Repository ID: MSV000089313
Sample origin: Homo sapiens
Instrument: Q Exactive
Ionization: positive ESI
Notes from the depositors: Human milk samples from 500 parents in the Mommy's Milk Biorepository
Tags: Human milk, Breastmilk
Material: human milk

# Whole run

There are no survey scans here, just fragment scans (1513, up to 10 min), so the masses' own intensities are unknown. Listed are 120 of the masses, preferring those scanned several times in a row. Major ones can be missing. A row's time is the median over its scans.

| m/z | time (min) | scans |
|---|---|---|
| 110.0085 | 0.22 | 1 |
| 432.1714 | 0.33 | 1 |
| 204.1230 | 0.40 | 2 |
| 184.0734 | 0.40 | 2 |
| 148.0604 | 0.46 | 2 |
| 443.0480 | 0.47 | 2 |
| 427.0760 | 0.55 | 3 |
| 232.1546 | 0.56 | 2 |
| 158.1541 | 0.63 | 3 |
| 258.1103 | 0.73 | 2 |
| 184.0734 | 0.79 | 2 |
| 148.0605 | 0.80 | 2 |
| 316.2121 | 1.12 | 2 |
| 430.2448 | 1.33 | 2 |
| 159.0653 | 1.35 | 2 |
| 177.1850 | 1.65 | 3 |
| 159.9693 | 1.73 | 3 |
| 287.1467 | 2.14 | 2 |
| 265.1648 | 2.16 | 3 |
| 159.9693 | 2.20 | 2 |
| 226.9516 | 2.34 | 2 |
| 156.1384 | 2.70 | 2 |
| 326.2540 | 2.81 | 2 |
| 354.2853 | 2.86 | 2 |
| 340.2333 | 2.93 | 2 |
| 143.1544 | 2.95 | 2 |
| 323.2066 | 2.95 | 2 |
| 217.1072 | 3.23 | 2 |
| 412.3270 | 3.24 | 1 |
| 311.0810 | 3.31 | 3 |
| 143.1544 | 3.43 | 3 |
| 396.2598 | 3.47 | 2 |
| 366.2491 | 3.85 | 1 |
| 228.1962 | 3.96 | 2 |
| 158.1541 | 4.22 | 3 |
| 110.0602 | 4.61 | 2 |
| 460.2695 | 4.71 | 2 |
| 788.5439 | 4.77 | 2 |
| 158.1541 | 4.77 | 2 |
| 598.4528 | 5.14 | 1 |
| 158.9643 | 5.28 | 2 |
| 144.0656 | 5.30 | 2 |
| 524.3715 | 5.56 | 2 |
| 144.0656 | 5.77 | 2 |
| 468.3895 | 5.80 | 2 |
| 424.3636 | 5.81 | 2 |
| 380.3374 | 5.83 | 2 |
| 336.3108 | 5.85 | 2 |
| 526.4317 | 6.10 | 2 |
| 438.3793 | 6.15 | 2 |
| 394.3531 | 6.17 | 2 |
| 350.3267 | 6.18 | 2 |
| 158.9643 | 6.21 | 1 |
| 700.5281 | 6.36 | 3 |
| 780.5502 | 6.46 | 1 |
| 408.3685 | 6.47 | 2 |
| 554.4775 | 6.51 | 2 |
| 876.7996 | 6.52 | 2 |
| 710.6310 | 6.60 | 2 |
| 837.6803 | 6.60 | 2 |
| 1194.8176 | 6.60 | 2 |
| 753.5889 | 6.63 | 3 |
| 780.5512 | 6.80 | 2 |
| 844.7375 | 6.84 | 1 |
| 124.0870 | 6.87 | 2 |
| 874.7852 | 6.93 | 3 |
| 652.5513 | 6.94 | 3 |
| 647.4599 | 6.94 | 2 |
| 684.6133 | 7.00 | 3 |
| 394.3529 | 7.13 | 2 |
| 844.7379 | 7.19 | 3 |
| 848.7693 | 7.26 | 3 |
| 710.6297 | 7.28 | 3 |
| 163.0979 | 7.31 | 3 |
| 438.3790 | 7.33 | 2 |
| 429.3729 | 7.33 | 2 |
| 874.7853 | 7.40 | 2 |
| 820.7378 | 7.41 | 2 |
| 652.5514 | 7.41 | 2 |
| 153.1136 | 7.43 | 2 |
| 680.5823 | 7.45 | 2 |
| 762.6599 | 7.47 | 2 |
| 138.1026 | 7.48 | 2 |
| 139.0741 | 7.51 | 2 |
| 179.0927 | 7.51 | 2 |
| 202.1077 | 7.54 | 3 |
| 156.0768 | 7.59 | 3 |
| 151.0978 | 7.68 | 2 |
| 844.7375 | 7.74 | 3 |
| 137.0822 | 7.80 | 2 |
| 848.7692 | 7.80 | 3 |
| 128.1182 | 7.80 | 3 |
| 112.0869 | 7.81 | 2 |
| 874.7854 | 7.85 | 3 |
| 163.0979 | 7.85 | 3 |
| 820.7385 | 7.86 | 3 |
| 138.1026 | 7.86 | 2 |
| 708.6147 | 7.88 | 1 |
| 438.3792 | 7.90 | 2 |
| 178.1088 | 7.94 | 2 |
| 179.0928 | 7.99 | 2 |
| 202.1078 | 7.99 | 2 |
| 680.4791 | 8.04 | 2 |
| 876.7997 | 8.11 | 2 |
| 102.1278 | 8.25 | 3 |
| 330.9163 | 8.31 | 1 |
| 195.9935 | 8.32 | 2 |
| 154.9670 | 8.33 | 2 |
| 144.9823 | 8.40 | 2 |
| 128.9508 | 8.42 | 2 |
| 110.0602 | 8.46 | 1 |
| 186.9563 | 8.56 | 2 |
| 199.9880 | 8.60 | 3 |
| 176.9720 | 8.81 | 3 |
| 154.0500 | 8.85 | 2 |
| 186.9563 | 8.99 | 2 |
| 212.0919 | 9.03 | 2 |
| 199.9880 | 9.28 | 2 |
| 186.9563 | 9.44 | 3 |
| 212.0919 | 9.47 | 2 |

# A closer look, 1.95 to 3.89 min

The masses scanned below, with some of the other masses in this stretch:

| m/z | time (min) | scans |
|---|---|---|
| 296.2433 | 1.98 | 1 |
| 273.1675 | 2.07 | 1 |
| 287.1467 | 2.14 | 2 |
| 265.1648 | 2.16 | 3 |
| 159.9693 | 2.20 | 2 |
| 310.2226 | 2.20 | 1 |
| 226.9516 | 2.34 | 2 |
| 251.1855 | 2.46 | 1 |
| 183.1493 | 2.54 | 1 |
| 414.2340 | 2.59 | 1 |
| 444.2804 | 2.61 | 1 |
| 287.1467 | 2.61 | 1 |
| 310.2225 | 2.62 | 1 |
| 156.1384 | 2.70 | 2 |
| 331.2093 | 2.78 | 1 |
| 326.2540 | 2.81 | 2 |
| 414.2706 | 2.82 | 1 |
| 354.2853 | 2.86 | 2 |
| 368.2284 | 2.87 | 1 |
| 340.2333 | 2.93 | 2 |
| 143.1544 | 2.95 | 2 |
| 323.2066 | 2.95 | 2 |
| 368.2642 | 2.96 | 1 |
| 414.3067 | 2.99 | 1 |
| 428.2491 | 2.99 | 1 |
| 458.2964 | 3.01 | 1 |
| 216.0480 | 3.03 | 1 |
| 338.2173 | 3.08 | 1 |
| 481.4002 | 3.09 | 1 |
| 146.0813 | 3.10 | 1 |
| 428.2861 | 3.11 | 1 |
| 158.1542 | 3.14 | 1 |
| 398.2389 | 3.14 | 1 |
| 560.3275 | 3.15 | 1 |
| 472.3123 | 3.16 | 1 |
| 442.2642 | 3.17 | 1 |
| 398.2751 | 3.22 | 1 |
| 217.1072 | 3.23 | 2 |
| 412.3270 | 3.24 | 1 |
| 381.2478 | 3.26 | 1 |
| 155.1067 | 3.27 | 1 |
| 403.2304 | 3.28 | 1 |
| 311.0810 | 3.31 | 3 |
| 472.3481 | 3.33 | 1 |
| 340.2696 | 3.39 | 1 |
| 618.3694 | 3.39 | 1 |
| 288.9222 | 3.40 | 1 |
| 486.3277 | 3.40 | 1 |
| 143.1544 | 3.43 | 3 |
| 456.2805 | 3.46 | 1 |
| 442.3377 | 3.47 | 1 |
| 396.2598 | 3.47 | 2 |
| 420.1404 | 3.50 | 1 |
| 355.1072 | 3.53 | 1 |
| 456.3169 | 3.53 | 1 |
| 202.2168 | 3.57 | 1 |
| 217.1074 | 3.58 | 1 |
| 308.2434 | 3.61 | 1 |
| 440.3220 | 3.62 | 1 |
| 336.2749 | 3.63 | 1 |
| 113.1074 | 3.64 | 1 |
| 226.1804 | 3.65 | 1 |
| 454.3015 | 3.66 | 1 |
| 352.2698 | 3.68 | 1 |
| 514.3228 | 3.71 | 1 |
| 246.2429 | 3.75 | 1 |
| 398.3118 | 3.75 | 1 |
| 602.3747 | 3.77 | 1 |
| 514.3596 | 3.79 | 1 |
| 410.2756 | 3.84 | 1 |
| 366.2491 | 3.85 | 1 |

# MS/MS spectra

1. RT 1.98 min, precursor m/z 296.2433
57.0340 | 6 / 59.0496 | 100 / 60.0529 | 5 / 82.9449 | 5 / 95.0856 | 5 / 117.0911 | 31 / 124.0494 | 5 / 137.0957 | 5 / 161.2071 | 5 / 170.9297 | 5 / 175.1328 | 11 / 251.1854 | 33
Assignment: Best ion formula, uncertain: C14H34NO5+.
Annotated peaks:
251.1854 C12H27O5+ (C2H7N lost)
137.0957 C9H13O+
117.0911 C6H13O2+
95.0856 C7H11+
59.0496 C3H7O+
57.0340 C3H5O+
Ranked candidates for C14H30O5 [M+NH4]+:
0.27 CCOCC(C)OCC(C)OCC(C)OCC(C)O
0.08 2-[2-[2-(2-ethoxypropoxy)propoxy]propoxy]propan-1-ol, CCOC(C)COC(C)COC(C)COC(C)CO
0.03 CCOCCCOCCCOCCCOCCCO (in silico)
0.62 not listed

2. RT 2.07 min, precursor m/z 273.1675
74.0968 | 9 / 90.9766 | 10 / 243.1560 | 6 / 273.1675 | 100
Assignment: The ion is C12H26NaO5+. This ion alone may not settle the call.

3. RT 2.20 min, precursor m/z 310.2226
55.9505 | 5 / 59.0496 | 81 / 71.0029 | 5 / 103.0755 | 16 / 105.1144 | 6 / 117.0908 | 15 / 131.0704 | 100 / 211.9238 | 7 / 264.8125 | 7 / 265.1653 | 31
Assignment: C14H32NO6+; most likely C14H28O6 as [M+NH4]+. No structure assigned.
Annotated peaks:
265.1653 C12H25O6+ (C2H7N lost)
131.0704 C6H11O3+
117.0908 C6H13O2+
103.0755 C5H11O2+
59.0496 C3H7O+

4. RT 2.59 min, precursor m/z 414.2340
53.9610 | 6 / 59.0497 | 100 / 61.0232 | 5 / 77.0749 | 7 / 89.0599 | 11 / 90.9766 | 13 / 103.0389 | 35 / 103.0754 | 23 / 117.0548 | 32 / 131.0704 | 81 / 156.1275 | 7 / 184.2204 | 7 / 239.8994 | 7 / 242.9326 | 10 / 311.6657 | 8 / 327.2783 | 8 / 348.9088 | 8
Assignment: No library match. Candidate ion formulas, none certain: C17H36NO10+, score 0.55. If right, neutral C17H32O10, [M+NH4]+. Under C17H36NO10+: peaks explained: 131.0704 C6H11O3+, 117.0548 C5H9O3+, 103.0754 C5H11O2+, 103.0389 C4H7O3+, 89.0599 C4H9O2+, 59.0497 C3H7O+.

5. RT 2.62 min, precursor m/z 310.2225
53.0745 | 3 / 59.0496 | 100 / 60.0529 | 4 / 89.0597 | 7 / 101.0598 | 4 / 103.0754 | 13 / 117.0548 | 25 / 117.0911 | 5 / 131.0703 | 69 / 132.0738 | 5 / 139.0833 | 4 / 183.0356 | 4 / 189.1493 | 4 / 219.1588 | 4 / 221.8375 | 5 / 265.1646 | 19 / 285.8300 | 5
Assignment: C14H32NO6+; most likely C14H28O6 as [M+NH4]+. No structure assigned.
Annotated peaks:
265.1646 C12H25O6+ (C2H7N lost)
131.0703 C6H11O3+
117.0911 C6H13O2+
117.0548 C5H9O3+
103.0754 C5H11O2+
89.0597 C4H9O2+
59.0496 C3H7O+

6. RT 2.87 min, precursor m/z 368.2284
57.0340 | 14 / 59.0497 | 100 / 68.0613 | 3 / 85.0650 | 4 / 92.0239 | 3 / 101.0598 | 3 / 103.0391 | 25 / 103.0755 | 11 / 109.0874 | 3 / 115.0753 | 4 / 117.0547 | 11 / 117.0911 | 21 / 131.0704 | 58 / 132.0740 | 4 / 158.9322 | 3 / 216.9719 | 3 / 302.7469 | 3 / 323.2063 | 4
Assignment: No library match. Candidate ion formulas, none certain: C16H34NO8+, score 0.81. If right, neutral C16H30O8, [M+NH4]+. Under C16H34NO8+: fragments: 323.2063 C15H31O7+, 131.0704 C6H11O3+, 117.0911 C6H13O2+, 117.0547 C5H9O3+, 103.0755 C5H11O2+, 103.0391 C4H7O3+, 85.0650 C5H9O+, 59.0497 C3H7O+, 57.0340 C3H5O+.

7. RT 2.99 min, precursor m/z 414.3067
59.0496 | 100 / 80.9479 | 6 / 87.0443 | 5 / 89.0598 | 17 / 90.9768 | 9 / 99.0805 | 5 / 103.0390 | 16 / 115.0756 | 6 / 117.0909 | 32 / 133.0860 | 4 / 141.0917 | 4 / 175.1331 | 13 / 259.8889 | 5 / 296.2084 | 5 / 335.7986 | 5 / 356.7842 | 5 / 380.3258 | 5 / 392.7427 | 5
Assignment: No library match. Formula: undetermined. By mass alone: 117.0909 C6H13O2+, 115.0756 C6H11O2+, 103.0390 C4H7O3+, 89.0598 C4H9O2+, 87.0443 C4H7O2+, 59.0496 C3H7O+.

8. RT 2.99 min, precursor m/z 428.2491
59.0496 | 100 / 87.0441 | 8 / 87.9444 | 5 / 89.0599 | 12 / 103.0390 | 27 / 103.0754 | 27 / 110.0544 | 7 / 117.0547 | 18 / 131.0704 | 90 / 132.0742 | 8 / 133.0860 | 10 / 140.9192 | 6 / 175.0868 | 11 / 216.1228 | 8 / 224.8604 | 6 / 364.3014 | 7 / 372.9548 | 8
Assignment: Tentatively CCOC(=O)COCCOCCOCCOCCOCCOCC(=O)OCC (C18H34O10, [M+NH4]+). Likely class: Carboxylic acids and derivatives.
Annotated peaks:
216.1228 C10H18NO4+
133.0860 C6H13O3+
131.0704 C6H11O3+
117.0547 C5H9O3+
103.0754 C5H11O2+
103.0390 C4H7O3+
89.0599 C4H9O2+
87.0441 C4H7O2+
59.0496 C3H7O+
Ranked candidates for C18H34O10 [M+NH4]+:
0.55 CCOC(=O)COCCOCCOCCOCCOCCOCC(=O)OCC
0.45 not listed

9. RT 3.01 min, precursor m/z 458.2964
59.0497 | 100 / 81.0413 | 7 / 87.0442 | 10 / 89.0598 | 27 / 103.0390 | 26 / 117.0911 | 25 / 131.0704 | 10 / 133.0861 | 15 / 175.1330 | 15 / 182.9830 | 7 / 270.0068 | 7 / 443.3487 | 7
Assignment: C20H44NO10+; most likely C20H40O10 as [M+NH4]+. No structure assigned. This scan alone may not settle the call.
Annotated peaks:
175.1330 C9H19O3+
133.0861 C6H13O3+
131.0704 C6H11O3+
117.0911 C6H13O2+
103.0390 C4H7O3+
89.0598 C4H9O2+
87.0442 C4H7O2+
59.0497 C3H7O+
Ranked candidates for C20H40O10 [M+NH4]+:
0.16 COC(=O)COCCOCCOCCOCCOCCOCCOCCOC(C)C
0.03 CC(C)(C)OC(=O)COCCOCCOCCOCCOCCOCCOCCO
0.03 COCCOCCOCCOCCOCCOCCOCCOCC(=O)OC(C)C (in silico)
0.78 not listed

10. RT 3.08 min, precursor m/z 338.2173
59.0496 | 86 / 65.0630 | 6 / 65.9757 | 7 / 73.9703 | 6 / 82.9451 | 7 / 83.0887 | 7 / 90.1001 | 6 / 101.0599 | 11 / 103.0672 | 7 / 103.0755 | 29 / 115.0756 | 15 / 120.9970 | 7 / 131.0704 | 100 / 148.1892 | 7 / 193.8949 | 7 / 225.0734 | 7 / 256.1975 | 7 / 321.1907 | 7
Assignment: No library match. Candidate ion formulas, none certain: C15H32NO7+, score 0.82. If right, neutral C15H28O7, [M+NH4]+. Under C15H32NO7+: fragment formulas: 321.1907 C15H29O7+, 131.0704 C6H11O3+, 115.0756 C6H11O2+, 103.0755 C5H11O2+, 101.0599 C5H9O2+, 59.0496 C3H7O+.

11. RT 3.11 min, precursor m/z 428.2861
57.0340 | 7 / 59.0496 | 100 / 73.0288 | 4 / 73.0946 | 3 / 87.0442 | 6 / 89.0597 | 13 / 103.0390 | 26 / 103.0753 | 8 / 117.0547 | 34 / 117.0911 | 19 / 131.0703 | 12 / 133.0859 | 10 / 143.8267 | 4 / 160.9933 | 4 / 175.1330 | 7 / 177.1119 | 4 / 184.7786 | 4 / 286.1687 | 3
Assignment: C19H42NO9+; most likely C19H38O9 as [M+NH4]+. No structure assigned. This scan alone may not settle the call.
Annotated peaks:
177.1119 C8H17O4+
175.1330 C9H19O3+
133.0859 C6H13O3+
131.0703 C6H11O3+
117.0911 C6H13O2+
117.0547 C5H9O3+
103.0753 C5H11O2+
103.0390 C4H7O3+
89.0597 C4H9O2+
87.0442 C4H7O2+
59.0496 C3H7O+
57.0340 C3H5O+
Ranked candidates for C19H38O9 [M+NH4]+:
0.27 C=CCOCCOCCOCCOCCOCCOCCOCCOCCO
0.11 CC(C)(C)OC(=O)CCOCCOCCOCCOCCOCCOCCO
0.06 C=C(C)OCCOCCOCCOCCOCCOCCOCCOCCO
0.03 OCCOCCOCCOCCOCCOCCOCCOC1CCCCO1
0.03 COC(=O)CCOCCOCCOCCOCCOCCOCCOC(C)C
0.50 not listed

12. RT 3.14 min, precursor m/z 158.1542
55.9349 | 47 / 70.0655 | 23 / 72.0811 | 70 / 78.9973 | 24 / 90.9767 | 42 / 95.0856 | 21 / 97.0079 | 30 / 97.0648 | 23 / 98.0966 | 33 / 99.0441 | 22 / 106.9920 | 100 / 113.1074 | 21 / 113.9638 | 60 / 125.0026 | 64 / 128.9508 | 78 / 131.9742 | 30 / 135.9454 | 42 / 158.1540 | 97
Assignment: Best ion formula, uncertain: C9H20NO+. Some main peaks are unassigned, so the spectrum may be mixed.

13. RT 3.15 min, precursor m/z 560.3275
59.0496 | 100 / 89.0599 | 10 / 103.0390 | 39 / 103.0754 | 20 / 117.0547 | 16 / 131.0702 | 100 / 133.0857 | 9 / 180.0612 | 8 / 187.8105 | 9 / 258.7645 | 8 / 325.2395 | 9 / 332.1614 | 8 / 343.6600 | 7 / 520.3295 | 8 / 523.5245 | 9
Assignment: Best ion formula, uncertain: C24H50NO13+. This spectrum alone may not be enough to confirm it.
Annotated peaks:
133.0857 C6H13O3+
131.0702 C6H11O3+
117.0547 C5H9O3+
103.0754 C5H11O2+
103.0390 C4H7O3+
89.0599 C4H9O2+
59.0496 C3H7O+

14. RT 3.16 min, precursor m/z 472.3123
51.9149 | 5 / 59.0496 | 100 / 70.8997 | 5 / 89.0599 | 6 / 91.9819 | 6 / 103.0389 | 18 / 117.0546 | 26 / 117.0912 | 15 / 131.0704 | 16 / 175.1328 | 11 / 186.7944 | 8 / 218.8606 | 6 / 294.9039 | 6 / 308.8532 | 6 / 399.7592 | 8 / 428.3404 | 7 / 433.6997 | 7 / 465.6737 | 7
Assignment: C21H46NO10+; most likely C21H42O10 as [M+NH4]+. No structure assigned. Likely class: Carboxylic acids and derivatives. This scan alone may not settle the call.
Annotated peaks:
175.1328 C9H19O3+
131.0704 C6H11O3+
117.0912 C6H13O2+
117.0546 C5H9O3+
103.0389 C4H7O3+
89.0599 C4H9O2+
59.0496 C3H7O+
Ranked candidates:
0.21 CCCCOCCOCCOCCOCCOCCOCCOCCOCC(=O)OC as [M+NH4]+
0.12 COCCOCCOCCOCCOCCOCCOCCOCC(=O)OC(C)(C)C as [M+NH4]+
0.05 COCCOCCOCCOCCOCCOCCOCCOCCOCCOCCN as [M+H]+
0.62 not listed

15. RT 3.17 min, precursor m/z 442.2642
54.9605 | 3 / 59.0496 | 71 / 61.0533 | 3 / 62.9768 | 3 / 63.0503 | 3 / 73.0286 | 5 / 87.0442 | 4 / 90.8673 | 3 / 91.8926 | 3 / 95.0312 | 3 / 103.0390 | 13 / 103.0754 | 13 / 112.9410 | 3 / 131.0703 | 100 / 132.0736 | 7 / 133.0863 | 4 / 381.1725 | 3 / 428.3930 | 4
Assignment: C19H40NO10+; most likely C19H36O10 as [M+NH4]+. No structure assigned.
Annotated peaks:
133.0863 C6H13O3+
131.0703 C6H11O3+
103.0754 C5H11O2+
103.0390 C4H7O3+
73.0286 C3H5O2+
59.0496 C3H7O+
Ranked candidates for C19H36O10 [M+NH4]+:
0.18 COC(=O)COCCOCCOCCOCCOCCOCC(=O)OC(C)(C)C
0.82 not listed

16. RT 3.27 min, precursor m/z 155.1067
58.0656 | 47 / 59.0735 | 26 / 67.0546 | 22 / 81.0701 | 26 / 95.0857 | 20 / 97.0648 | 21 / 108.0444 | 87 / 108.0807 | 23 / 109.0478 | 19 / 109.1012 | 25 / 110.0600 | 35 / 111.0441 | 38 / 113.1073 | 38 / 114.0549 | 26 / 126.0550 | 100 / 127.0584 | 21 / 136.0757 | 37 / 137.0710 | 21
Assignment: C9H15O2+; most likely C9H14O2 as [M+H]+. No structure assigned. Some main peaks are unassigned, so the spectrum may be mixed.

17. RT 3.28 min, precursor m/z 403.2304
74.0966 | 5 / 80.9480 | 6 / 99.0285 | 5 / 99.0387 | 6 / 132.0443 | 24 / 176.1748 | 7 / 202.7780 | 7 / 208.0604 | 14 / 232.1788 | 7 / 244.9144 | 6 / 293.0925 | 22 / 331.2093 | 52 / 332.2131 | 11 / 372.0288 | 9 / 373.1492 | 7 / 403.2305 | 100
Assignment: The ion is C18H36NaO8+. This ion alone may not settle the call.

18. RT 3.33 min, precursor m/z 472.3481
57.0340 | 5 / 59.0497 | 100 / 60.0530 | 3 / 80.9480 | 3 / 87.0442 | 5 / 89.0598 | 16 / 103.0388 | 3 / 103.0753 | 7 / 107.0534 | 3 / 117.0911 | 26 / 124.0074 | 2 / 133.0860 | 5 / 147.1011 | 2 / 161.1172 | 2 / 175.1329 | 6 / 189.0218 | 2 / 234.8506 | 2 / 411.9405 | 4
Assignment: C22H50NO9+; most likely C22H46O9 as [M+NH4]+. No structure assigned. This scan alone may not settle the call.
Annotated peaks:
175.1329 C9H19O3+
133.0860 C6H13O3+
117.0911 C6H13O2+
103.0753 C5H11O2+
89.0598 C4H9O2+
87.0442 C4H7O2+
59.0497 C3H7O+
57.0340 C3H5O+

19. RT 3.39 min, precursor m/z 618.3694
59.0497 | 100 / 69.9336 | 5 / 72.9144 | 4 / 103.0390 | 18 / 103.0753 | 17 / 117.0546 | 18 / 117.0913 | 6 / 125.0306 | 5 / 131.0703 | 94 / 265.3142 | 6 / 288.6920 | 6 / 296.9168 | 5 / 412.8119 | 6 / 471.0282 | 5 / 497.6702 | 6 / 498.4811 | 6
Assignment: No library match. Candidate ion formulas, none certain: C27H56NO14+, score 0.94. If right, neutral C27H52O14, [M+NH4]+. Under C27H56NO14+: fragments: 131.0703 C6H11O3+, 117.0913 C6H13O2+, 117.0546 C5H9O3+, 103.0753 C5H11O2+, 103.0390 C4H7O3+, 59.0497 C3H7O+.

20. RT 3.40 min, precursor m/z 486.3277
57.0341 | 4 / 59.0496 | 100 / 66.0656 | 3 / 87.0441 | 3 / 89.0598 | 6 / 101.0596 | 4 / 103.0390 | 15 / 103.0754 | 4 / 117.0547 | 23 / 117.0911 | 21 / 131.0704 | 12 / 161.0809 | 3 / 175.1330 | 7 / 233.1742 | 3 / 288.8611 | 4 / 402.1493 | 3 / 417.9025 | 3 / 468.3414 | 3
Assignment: C22H48NO10+; most likely C22H44O10 as [M+NH4]+. No structure assigned.
Annotated peaks:
175.1330 C9H19O3+
131.0704 C6H11O3+
117.0911 C6H13O2+
117.0547 C5H9O3+
103.0390 C4H7O3+
89.0598 C4H9O2+
59.0496 C3H7O+
Ranked candidates for C22H44O10 [M+NH4]+:
0.22 COCCOCCOCCOCCOCCOCCOCCOCCC(=O)OC(C)(C)C
0.07 CCOCCOCCOCCOCCOCCOCCOCCOCC(=O)OC(C)(C)C
0.03 COCCOCCCOCCOCCOCCOCCOCCOCC(=O)OC(C)(C)C (in silico)
0.68 not listed

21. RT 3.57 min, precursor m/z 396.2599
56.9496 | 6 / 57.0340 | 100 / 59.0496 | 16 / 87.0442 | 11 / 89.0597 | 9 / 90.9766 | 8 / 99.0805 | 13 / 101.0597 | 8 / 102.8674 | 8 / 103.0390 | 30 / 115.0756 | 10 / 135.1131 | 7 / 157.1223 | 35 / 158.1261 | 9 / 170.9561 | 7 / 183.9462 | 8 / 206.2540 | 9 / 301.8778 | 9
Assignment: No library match. Candidate ion formulas, none certain: C18H38NO8+, score 0.37. By mass alone: 157.1223 C9H17O2+, 135.1131 C5H15N2O2+, 115.0756 C6H11O2+, 103.0390 C4H7O3+, 101.0597 C5H9O2+, 99.0805 C6H11O+, 89.0597 C4H9O2+, 87.0442 C4H7O2+, 59.0496 C3H7O+, 57.0340 C3H5O+.

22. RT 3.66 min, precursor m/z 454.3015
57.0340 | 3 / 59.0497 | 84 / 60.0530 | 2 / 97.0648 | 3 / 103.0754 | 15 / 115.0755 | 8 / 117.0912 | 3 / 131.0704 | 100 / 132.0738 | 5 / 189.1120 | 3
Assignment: Best ion formula, uncertain: C21H44NO9+.
Annotated peaks:
131.0704 C6H11O3+
115.0755 C6H11O2+
103.0754 C5H11O2+
59.0497 C3H7O+

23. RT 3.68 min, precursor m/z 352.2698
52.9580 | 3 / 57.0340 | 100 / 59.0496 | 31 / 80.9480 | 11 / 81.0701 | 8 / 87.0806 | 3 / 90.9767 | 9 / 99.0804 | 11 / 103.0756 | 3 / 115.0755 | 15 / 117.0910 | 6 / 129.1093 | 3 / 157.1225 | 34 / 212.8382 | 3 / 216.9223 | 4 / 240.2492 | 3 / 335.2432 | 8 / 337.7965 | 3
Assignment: C17H38NO6+; most likely C17H34O6 as [M+NH4]+. No structure assigned.
Annotated peaks:
335.2432 C17H35O6+ (NH3 lost)
157.1225 C9H17O2+
117.0910 C6H13O2+
115.0755 C6H11O2+
99.0804 C6H11O+
81.0701 C6H9+
59.0496 C3H7O+
57.0340 C3H5O+

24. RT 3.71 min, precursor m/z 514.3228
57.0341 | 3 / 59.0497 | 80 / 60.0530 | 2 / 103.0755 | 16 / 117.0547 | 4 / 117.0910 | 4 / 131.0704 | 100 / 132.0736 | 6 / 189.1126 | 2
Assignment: C23H48NO11+; most likely C23H44O11 as [M+NH4]+. No structure assigned.
Annotated peaks:
131.0704 C6H11O3+
117.0910 C6H13O2+
117.0547 C5H9O3+
103.0755 C5H11O2+
59.0497 C3H7O+

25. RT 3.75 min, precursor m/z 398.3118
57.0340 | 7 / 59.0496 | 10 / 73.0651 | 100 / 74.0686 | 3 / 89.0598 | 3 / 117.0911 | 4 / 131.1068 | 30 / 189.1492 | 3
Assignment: C19H44NO7+; most likely C19H40O7 as [M+NH4]+. No structure assigned. Likely class: Organooxygen compounds.
Annotated peaks:
131.1068 C7H15O2+
117.0911 C6H13O2+
73.0651 C4H9O+
59.0496 C3H7O+
57.0340 C3H5O+
Ranked candidates for C19H40O7 [M+NH4]+:
0.21 COCC(C)OCC(C)OCC(C)OCC(C)OCC(C)OCC(C)O
0.07 COC(C)COC(C)COC(C)COC(C)COC(C)COC(C)CO
0.72 not listed

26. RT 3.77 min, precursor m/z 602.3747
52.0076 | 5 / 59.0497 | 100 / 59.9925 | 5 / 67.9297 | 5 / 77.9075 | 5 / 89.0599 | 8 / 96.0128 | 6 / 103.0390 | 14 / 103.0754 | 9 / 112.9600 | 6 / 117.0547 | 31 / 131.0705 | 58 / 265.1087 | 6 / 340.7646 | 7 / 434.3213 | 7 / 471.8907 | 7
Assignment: C27H56NO13+; most likely C27H52O13 as [M+NH4]+. No structure assigned.
Annotated peaks:
131.0705 C6H11O3+
117.0547 C5H9O3+
103.0754 C5H11O2+
103.0390 C4H7O3+
89.0599 C4H9O2+
59.0497 C3H7O+
Ranked candidates for C27H52O13 [M+NH4]+:
0.16 CC(C)(C)OC(=O)CCOCCOCCOCCOCCOCCOCCOCCOCCOCCOCC=O
0.08 COC(=O)CCOCCOCCOCCOCCOCCOCCOCCOCCOCCC(=O)OC(C)(C)C
0.06 CCOC(=O)COCCOCCOCCOCCOCCOCCOCCOCCOCCC(=O)OC(C)(C)C (in silico)
0.06 CCOC(=O)CCOCCOCCOCCOCCOCCOCCOCCOCCOCC(=O)OC(C)(C)C
0.64 not listed

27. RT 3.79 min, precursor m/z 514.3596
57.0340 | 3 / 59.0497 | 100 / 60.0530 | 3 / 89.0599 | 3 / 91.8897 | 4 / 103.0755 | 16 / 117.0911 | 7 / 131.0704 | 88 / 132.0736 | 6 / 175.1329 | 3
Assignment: C24H52NO10+; most likely C24H48O10 as [M+NH4]+. No structure assigned.
Annotated peaks:
131.0704 C6H11O3+
117.0911 C6H13O2+
103.0755 C5H11O2+
59.0497 C3H7O+
Ranked candidates for C24H48O10 [M+NH4]+:
0.16 CC(O)COC(C)COC(C)COC(C)COC(C)COC(C)COC(C)COC(C)C(=O)O (in silico)
0.08 CC(O)COC(C)COC(C)COC(C)C(=O)OC(C)COC(C)COC(C)COC(C)CO
0.04 CC(O)COC(C)COC(C)COC(C)COC(C)COC(C)COC(C)COCCC(=O)O
0.72 not listed

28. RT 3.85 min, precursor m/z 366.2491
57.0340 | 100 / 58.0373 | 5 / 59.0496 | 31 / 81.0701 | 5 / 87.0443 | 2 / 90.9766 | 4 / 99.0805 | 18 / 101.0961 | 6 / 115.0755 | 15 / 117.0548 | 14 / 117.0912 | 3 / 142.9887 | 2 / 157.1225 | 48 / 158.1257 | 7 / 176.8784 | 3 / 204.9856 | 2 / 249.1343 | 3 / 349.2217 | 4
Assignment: C17H36NO7+; most likely C17H32O7 as [M+NH4]+. No structure assigned.
Annotated peaks:
349.2217 C17H33O7+ (NH3 lost)
157.1225 C9H17O2+
117.0548 C5H9O3+
115.0755 C6H11O2+
101.0961 C6H13O+
99.0805 C6H11O+
81.0701 C6H9+
59.0496 C3H7O+
57.0340 C3H5O+

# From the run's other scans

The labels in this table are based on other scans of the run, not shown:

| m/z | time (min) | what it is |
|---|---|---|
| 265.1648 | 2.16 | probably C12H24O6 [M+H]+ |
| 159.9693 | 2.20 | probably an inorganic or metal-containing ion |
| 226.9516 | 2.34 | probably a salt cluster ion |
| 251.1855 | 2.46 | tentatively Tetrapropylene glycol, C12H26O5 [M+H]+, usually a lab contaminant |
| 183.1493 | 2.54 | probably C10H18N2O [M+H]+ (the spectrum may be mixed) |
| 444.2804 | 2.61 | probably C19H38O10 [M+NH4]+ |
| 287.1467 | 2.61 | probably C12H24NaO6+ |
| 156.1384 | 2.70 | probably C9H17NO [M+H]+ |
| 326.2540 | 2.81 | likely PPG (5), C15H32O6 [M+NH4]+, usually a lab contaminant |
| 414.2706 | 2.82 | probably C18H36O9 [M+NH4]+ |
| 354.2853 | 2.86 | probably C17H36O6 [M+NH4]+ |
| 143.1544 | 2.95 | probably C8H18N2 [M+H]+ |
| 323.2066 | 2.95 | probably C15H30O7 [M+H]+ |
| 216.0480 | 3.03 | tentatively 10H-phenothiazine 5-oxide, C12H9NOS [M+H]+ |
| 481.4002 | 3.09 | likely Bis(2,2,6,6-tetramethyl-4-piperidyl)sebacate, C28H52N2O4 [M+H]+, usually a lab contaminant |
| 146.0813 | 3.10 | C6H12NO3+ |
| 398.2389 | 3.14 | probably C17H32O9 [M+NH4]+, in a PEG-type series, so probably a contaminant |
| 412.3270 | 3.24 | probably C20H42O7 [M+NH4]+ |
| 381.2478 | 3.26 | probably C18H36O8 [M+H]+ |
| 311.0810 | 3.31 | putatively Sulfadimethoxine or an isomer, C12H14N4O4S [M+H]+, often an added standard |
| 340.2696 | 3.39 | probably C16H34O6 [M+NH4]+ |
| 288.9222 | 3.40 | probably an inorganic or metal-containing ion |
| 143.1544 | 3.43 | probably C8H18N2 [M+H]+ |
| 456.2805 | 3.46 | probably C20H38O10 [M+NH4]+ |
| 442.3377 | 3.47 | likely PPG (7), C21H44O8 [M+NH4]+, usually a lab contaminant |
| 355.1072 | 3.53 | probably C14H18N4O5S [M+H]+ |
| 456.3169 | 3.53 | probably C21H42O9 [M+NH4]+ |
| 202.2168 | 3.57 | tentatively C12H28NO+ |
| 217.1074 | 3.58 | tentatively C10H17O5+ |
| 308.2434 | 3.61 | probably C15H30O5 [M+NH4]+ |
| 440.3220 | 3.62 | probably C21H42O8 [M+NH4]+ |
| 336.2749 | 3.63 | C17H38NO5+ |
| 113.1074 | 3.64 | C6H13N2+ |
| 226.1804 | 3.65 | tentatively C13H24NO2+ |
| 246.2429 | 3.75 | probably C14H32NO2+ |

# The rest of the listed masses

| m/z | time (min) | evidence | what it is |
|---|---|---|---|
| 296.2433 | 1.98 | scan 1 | tentatively C14H34NO5+ |
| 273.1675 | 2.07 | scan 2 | probably C12H26NaO5+ |
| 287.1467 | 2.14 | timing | probably [M+Na]+ of the molecule that gives 265.1648 (C12H24O6) |
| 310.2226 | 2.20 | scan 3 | probably C14H28O6 [M+NH4]+ |
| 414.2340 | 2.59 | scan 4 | unlabelled |
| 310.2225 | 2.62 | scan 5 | probably C14H28O6 [M+NH4]+ |
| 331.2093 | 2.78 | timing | probably [M+Na]+ of the molecule that gives 326.2540 (likely PPG (5)), usually a lab contaminant |
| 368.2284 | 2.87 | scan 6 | unlabelled |
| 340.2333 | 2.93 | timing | probably [M+NH4]+ of the molecule that gives 323.2066 (C15H30O7) |
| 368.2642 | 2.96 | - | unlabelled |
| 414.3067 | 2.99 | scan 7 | unlabelled |
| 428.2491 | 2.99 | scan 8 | tentatively CCOC(=O)COCCOCCOCCOCCOCCOCC(=O)OCC, C18H34O10 [M+NH4]+, usually a lab contaminant |
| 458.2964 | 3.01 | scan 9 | probably C20H40O10 [M+NH4]+ |
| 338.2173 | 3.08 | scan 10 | unlabelled |
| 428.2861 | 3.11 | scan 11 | probably C19H38O9 [M+NH4]+ |
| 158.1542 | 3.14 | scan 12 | tentatively C9H20NO+ (the spectrum may be mixed) |
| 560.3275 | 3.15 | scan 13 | tentatively C24H50NO13+ |
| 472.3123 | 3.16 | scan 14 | probably C21H42O10 [M+NH4]+ |
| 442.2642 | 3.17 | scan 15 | probably C19H36O10 [M+NH4]+, in a PEG-type series, so probably a contaminant |
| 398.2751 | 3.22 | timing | probably [M+NH4]+ of the molecule that gives 381.2478 (C18H36O8) |
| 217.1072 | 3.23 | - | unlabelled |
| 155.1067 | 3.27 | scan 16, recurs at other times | probably C9H14O2 [M+H]+ (the spectrum may be mixed) (perhaps background, or a peak's tail) |
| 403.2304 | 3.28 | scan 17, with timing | probably [M+Na]+ of the molecule that gives 381.2478 (C18H36O8) |
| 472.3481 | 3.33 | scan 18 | probably C22H46O9 [M+NH4]+ |
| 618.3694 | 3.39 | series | probably a PEG-type polymer or detergent, in a series with steps of C2H4O |
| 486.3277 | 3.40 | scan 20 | probably C22H44O10 [M+NH4]+ |
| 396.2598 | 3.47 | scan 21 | unlabelled |
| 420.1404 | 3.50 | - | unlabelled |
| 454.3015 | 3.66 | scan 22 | tentatively C21H44NO9+ |
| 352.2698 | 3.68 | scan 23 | probably C17H34O6 [M+NH4]+ |
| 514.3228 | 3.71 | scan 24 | probably C23H44O11 [M+NH4]+ |
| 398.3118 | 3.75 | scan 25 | probably C19H40O7 [M+NH4]+ |
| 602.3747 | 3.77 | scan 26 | probably C27H52O13 [M+NH4]+ |
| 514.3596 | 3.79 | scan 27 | probably C24H48O10 [M+NH4]+ |
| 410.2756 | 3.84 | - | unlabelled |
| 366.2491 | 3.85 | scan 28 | probably C17H32O7 [M+NH4]+ |

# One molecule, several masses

- At 2.16 min, 2 masses probably come from one molecule, C12H24O6: 265.1648 [M+H]+ and 287.1467 [M+Na]+.
- At 2.81 min, 2 masses probably come from one molecule, likely PPG (5) (C15H32O6), usually a lab contaminant: 326.2540 [M+NH4]+ and 331.2093 [M+Na]+.
- At 2.95 min, 2 masses probably come from one molecule, C15H30O7: 323.2066 [M+H]+ and 340.2333 [M+NH4]+.
- At 3.26 min, 3 masses probably come from one molecule, C18H36O8: 381.2478 [M+H]+, 403.2304 [M+Na]+ and 398.2751 [M+NH4]+.